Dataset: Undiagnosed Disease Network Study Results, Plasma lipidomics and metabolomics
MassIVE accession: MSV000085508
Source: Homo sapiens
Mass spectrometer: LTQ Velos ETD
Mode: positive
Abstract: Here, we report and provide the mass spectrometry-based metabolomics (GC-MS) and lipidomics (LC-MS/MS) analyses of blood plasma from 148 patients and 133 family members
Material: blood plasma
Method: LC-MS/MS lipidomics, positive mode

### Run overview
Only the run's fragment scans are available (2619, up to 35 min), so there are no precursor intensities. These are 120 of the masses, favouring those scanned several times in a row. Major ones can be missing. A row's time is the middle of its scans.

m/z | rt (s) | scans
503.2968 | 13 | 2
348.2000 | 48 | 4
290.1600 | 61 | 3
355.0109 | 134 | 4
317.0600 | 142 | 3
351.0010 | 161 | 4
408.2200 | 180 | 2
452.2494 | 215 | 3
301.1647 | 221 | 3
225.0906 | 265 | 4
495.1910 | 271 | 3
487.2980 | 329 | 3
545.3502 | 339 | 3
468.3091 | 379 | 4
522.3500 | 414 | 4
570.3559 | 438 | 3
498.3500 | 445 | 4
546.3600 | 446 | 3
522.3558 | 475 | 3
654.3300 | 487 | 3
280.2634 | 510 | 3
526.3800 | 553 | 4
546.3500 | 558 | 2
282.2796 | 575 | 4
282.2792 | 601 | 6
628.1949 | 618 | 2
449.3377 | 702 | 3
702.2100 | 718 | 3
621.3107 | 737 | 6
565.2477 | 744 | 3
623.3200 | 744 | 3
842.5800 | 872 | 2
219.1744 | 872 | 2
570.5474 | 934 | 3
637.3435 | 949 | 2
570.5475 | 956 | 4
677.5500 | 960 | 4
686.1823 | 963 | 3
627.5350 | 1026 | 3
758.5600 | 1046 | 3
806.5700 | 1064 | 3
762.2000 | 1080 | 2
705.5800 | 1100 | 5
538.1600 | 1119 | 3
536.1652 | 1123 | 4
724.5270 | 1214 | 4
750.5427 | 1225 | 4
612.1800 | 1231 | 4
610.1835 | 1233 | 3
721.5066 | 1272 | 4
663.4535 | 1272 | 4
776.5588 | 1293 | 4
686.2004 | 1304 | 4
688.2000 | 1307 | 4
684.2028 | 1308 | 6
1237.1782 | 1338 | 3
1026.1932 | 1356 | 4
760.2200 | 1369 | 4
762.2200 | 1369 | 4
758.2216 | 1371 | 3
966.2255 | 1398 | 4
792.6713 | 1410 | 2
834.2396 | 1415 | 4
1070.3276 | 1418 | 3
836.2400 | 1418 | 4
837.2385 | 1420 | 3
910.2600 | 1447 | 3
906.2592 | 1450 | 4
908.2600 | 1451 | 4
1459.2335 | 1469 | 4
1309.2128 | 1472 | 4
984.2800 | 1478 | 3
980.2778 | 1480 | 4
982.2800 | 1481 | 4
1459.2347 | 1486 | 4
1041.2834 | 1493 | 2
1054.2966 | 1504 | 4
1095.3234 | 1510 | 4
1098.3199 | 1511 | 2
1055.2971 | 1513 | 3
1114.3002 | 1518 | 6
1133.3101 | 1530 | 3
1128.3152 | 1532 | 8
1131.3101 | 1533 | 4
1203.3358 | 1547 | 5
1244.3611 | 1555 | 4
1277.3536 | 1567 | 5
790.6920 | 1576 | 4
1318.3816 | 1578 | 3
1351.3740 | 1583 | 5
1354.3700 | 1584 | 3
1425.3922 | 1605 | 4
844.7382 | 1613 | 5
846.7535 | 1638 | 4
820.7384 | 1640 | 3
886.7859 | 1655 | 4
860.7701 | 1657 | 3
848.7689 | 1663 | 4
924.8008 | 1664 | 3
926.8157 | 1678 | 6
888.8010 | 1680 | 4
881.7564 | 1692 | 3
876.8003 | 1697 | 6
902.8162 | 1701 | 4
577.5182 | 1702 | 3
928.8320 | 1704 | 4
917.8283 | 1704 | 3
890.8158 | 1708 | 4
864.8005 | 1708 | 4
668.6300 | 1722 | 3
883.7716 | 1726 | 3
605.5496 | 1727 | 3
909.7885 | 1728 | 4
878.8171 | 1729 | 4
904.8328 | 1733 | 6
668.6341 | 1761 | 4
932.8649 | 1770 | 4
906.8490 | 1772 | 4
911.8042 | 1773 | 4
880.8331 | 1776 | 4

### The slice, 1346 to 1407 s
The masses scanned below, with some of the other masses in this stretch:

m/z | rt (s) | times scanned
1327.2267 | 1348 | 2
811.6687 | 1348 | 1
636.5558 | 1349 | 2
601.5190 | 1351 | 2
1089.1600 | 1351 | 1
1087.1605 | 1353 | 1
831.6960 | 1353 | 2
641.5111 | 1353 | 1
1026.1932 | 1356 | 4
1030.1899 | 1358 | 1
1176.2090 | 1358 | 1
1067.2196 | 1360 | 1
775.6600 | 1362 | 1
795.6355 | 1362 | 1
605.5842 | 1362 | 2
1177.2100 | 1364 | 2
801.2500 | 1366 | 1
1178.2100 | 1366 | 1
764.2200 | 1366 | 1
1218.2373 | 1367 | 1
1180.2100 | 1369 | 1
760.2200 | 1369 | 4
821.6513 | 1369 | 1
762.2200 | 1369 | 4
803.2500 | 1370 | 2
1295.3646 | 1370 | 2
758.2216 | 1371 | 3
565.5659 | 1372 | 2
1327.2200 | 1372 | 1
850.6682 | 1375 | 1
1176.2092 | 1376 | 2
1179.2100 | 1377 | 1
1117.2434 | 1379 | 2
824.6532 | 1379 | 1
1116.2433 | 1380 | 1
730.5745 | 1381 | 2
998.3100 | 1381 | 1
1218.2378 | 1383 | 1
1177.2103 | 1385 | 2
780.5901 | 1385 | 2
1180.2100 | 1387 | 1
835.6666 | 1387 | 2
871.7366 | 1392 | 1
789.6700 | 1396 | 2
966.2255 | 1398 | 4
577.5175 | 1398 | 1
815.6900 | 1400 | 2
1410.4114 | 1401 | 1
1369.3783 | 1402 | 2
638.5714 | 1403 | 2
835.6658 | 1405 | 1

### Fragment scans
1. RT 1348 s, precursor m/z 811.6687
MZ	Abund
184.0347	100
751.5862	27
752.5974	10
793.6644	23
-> Tentative composition C47H92N2O6P+. Some main peaks are unassigned, so the spectrum may be mixed.

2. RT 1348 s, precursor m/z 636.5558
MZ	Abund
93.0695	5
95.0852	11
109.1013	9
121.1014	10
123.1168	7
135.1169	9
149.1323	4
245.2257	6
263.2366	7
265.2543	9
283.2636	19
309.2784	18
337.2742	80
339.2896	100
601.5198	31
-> diacylglycerol; DG 18:1_18:2; C39H70O5; [M+NH4]+.
Peak formulas, by exact mass: m/z 93.0695 C7H9+ | m/z 95.0852 C7H11+ | m/z 109.1013 C8H13+ | m/z 121.1014 C9H13+ | m/z 123.1168 C9H15+ | m/z 135.1169 C10H15+ | m/z 149.1323 C11H17+ | m/z 245.2257 C18H29+ | m/z 263.2366 C18H31O+ | m/z 283.2636 C18H35O2+ | m/z 309.2784 C20H37O2+ | m/z 337.2742 C21H37O3+ | m/z 339.2896 C21H39O3+ | m/z 601.5198 C39H69O4+

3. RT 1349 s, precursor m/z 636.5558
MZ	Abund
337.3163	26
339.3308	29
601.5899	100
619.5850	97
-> Tentative composition C39H74NO5+. A better scan would help confirm this. Some main peaks are unassigned, so the spectrum may be mixed.

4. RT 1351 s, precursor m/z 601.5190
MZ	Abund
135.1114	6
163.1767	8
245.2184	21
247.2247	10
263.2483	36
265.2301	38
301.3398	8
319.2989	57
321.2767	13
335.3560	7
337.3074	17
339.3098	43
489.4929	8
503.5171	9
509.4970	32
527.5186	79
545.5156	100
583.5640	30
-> Elutes with scan 2, and together they fit one molecule, C39H70O5, as [M+NH4]+ there and [M+H-H2O]+ here. That would make the ion C39H69O4+.

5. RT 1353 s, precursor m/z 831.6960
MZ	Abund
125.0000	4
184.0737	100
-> C47H96N2O7P+; most likely C47H95N2O7P as [M+H]+. No structure assigned.
Peak formulas, by exact mass: m/z 125.0000 C2H6O4P+ | m/z 184.0737 C5H15NO4P+

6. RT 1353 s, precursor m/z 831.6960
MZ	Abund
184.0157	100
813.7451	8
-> Probably SM 42:1;O3, C47H95N2O7P, as [M+H]+. A better scan would help confirm this.
Peak formulas, by exact mass: m/z 184.0157 C7H7NO3P+

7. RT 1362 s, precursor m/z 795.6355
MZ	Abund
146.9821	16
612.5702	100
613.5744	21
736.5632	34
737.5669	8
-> C44H89N2NaO6P+; most likely C44H89N2O6P as [M+Na]+. No structure assigned. Class: Sphingolipids.
Peak formulas, by exact mass: m/z 146.9821 C2H5NaO4P+ | m/z 736.5632 C41H80NNaO6P+

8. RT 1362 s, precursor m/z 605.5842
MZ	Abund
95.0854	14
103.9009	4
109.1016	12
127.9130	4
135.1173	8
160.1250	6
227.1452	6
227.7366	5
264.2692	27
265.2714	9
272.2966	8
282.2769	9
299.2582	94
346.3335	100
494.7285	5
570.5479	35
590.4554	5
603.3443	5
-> Likely inorganic or metal-containing ion. A better scan would help confirm this.

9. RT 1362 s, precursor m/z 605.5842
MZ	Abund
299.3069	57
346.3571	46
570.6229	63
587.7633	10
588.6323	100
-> Likely inorganic or metal-containing ion.

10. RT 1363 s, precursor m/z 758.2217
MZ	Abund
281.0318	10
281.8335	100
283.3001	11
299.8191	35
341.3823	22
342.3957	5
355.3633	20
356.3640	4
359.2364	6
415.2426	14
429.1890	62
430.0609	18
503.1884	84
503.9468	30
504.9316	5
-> Likely siloxane background ion. A better scan would help confirm this.

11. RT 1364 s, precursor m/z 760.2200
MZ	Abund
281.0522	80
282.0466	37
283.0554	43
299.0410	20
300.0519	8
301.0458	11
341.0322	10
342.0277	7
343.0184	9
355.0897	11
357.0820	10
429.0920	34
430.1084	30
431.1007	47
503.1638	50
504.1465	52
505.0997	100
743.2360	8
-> Likely siloxane background ion. A better scan would help confirm this.

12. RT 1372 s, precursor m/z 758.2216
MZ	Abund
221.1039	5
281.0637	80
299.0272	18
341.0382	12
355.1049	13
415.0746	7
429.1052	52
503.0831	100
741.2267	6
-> Likely siloxane background ion. A better scan would help confirm this.

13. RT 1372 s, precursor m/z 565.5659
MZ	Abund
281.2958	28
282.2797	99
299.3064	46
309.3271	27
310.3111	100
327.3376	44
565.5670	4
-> Likely N-[2-(hexadecanoylamino)ethyl]octadecanamide, CCCCCCCCCCCCCCCCCC(=O)NCCNC(=O)CCCCCCCCCCCCCCC or a close isomer (C36H72N2O2, [M+H]+). Class: Fatty Acyls.
Peak formulas, by exact mass: m/z 281.2958 C18H37N2+ | m/z 282.2797 C18H36NO+ | m/z 299.3064 C18H39N2O+ | m/z 309.3271 C20H41N2+ | m/z 310.3111 C20H40NO+ | m/z 327.3376 C20H43N2O+ | m/z 565.5670 precursor

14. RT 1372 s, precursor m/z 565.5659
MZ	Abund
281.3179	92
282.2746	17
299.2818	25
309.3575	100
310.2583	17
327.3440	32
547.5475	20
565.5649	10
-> Ion formula C36H73N2O2+; adduct and structure open. A better scan would help confirm this. Some main peaks are unassigned, so the spectrum may be mixed.

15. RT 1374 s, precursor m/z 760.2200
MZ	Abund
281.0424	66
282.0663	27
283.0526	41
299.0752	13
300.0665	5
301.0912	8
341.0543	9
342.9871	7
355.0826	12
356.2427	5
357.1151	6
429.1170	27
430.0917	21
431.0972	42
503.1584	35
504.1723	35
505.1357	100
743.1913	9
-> Likely siloxane background ion. A better scan would help confirm this.

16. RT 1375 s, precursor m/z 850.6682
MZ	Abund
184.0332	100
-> Tentative composition C50H93NO7P+. Some main peaks are unassigned, so the spectrum may be mixed.

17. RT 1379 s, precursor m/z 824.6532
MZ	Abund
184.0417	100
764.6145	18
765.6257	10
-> Tentative composition C48H91NO7P+. A better scan would help confirm this. Some main peaks are unassigned, so the spectrum may be mixed.

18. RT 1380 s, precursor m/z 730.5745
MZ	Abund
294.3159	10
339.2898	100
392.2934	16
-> Ion formula C41H81NO7P+; adduct and structure open. Class: Glycerophospholipids.
Peak formulas, by exact mass: m/z 294.3159 C20H40N+ | m/z 339.2898 C21H39O3+

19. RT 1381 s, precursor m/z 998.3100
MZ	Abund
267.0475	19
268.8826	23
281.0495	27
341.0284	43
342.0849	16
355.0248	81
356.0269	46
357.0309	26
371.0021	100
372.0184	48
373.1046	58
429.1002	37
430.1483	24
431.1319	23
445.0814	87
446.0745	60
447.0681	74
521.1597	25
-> Likely siloxane background ion. A better scan would help confirm this.

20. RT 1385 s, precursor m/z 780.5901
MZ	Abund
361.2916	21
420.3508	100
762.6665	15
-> Tentative composition C45H83NO7P+. A better scan would help confirm this.

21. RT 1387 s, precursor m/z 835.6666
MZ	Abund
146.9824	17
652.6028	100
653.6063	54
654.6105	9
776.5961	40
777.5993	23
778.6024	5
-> Lipid SM 42:2;O2 (C47H93N2O6P, [M+Na]+); chains and positions are not fixed.
Peak formulas, by exact mass: m/z 146.9824 C2H5NaO4P+ | m/z 776.5961 C44H84NNaO6P+

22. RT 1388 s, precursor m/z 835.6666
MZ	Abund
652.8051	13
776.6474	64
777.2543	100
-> Ion formula C47H93N2NaO6P+; adduct and structure open. A better scan would help confirm this. Some main peaks are unassigned, so the spectrum may be mixed.

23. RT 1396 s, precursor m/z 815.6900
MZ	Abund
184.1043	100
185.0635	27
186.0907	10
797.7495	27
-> Tentative composition C47H94N2O6P+. The selected precursor is its M+2 isotope peak.

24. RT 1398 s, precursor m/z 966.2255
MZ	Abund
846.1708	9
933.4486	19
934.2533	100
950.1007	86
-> Likely siloxane background ion. A better scan would help confirm this.

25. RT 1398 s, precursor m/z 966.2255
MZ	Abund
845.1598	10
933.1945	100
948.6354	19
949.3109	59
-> Likely siloxane background ion. A better scan would help confirm this.

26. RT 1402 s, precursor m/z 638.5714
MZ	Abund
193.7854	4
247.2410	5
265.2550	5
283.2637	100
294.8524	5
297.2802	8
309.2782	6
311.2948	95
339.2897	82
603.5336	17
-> The fragments point to diacylglycerol: DG 18:1_18:1, C39H72O5, [M+NH4]+.
Peak formulas, by exact mass: m/z 247.2410 C18H31+ | m/z 283.2637 C18H35O2+ | m/z 297.2802 C19H37O2+ | m/z 309.2782 C20H37O2+ | m/z 311.2948 C20H39O2+ | m/z 339.2897 C21H39O3+ | m/z 603.5336 C39H71O4+

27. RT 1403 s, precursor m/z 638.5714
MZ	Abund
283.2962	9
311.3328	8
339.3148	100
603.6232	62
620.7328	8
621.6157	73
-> Tentative composition C39H76NO5+. A better scan would help confirm this. Some main peaks are unassigned, so the spectrum may be mixed.

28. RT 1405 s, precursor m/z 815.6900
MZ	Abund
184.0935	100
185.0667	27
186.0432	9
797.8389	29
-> Tentative composition C47H94N2O6P+. The selected precursor is its M+2 isotope peak.

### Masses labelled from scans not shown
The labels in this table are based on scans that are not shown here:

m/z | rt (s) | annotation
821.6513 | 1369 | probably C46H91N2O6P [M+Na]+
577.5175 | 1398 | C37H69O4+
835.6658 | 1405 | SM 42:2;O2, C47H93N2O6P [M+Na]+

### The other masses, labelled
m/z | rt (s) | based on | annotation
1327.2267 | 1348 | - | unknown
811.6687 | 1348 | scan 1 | tentatively C47H92N2O6P+ (the spectrum may be mixed)
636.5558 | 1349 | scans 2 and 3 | DG 18:1_18:2, C39H70O5 [M+NH4]+
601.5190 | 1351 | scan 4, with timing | probably [M+H-H2O]+ of the molecule that gives 636.5558 (DG 18:1_18:2)
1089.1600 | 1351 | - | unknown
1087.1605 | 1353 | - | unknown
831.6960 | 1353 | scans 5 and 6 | likely SM 42:1;O3, C47H95N2O7P [M+H]+
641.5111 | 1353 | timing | probably [M+Na]+ of the molecule that gives 636.5558 (DG 18:1_18:2)
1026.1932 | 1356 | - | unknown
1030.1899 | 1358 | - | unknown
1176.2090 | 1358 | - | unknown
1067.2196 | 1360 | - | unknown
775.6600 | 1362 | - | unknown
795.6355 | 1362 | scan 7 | probably C44H89N2O6P [M+Na]+
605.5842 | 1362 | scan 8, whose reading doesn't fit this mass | unknown
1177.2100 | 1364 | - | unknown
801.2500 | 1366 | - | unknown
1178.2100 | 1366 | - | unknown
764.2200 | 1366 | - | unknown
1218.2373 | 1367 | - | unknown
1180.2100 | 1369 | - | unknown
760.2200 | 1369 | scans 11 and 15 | probably a siloxane background ion
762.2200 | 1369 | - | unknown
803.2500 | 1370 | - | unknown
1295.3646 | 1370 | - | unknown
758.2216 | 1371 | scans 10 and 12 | probably a siloxane background ion
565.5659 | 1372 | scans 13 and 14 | likely N-[2-(hexadecanoylamino)ethyl]octadecanamide or an isomer, C36H72N2O2 [M+H]+, usually a lab contaminant
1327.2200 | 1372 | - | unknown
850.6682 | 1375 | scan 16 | tentatively C50H93NO7P+ (the spectrum may be mixed)
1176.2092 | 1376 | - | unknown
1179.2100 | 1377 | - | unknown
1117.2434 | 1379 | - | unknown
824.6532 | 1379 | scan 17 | tentatively C48H91NO7P+ (the spectrum may be mixed)
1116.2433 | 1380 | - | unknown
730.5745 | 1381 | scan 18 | C41H81NO7P+
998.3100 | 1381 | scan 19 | probably a siloxane background ion
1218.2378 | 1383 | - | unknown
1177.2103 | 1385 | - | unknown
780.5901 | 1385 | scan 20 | tentatively C45H83NO7P+
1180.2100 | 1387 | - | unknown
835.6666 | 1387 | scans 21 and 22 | SM 42:2;O2, C47H93N2O6P [M+Na]+
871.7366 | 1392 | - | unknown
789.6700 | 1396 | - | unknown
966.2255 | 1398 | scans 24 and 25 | probably a siloxane background ion
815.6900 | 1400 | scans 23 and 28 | perhaps an isotope peak of C47H94N2O6P+
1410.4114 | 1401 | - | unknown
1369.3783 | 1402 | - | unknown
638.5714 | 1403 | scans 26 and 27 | DG 18:1_18:1, C39H72O5 [M+NH4]+

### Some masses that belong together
- At 1349 s, 3 masses probably come from one molecule, DG 18:1_18:2 (C39H70O5): 636.5558 [M+NH4]+, 641.5111 [M+Na]+ and 601.5190 [M+H-H2O]+.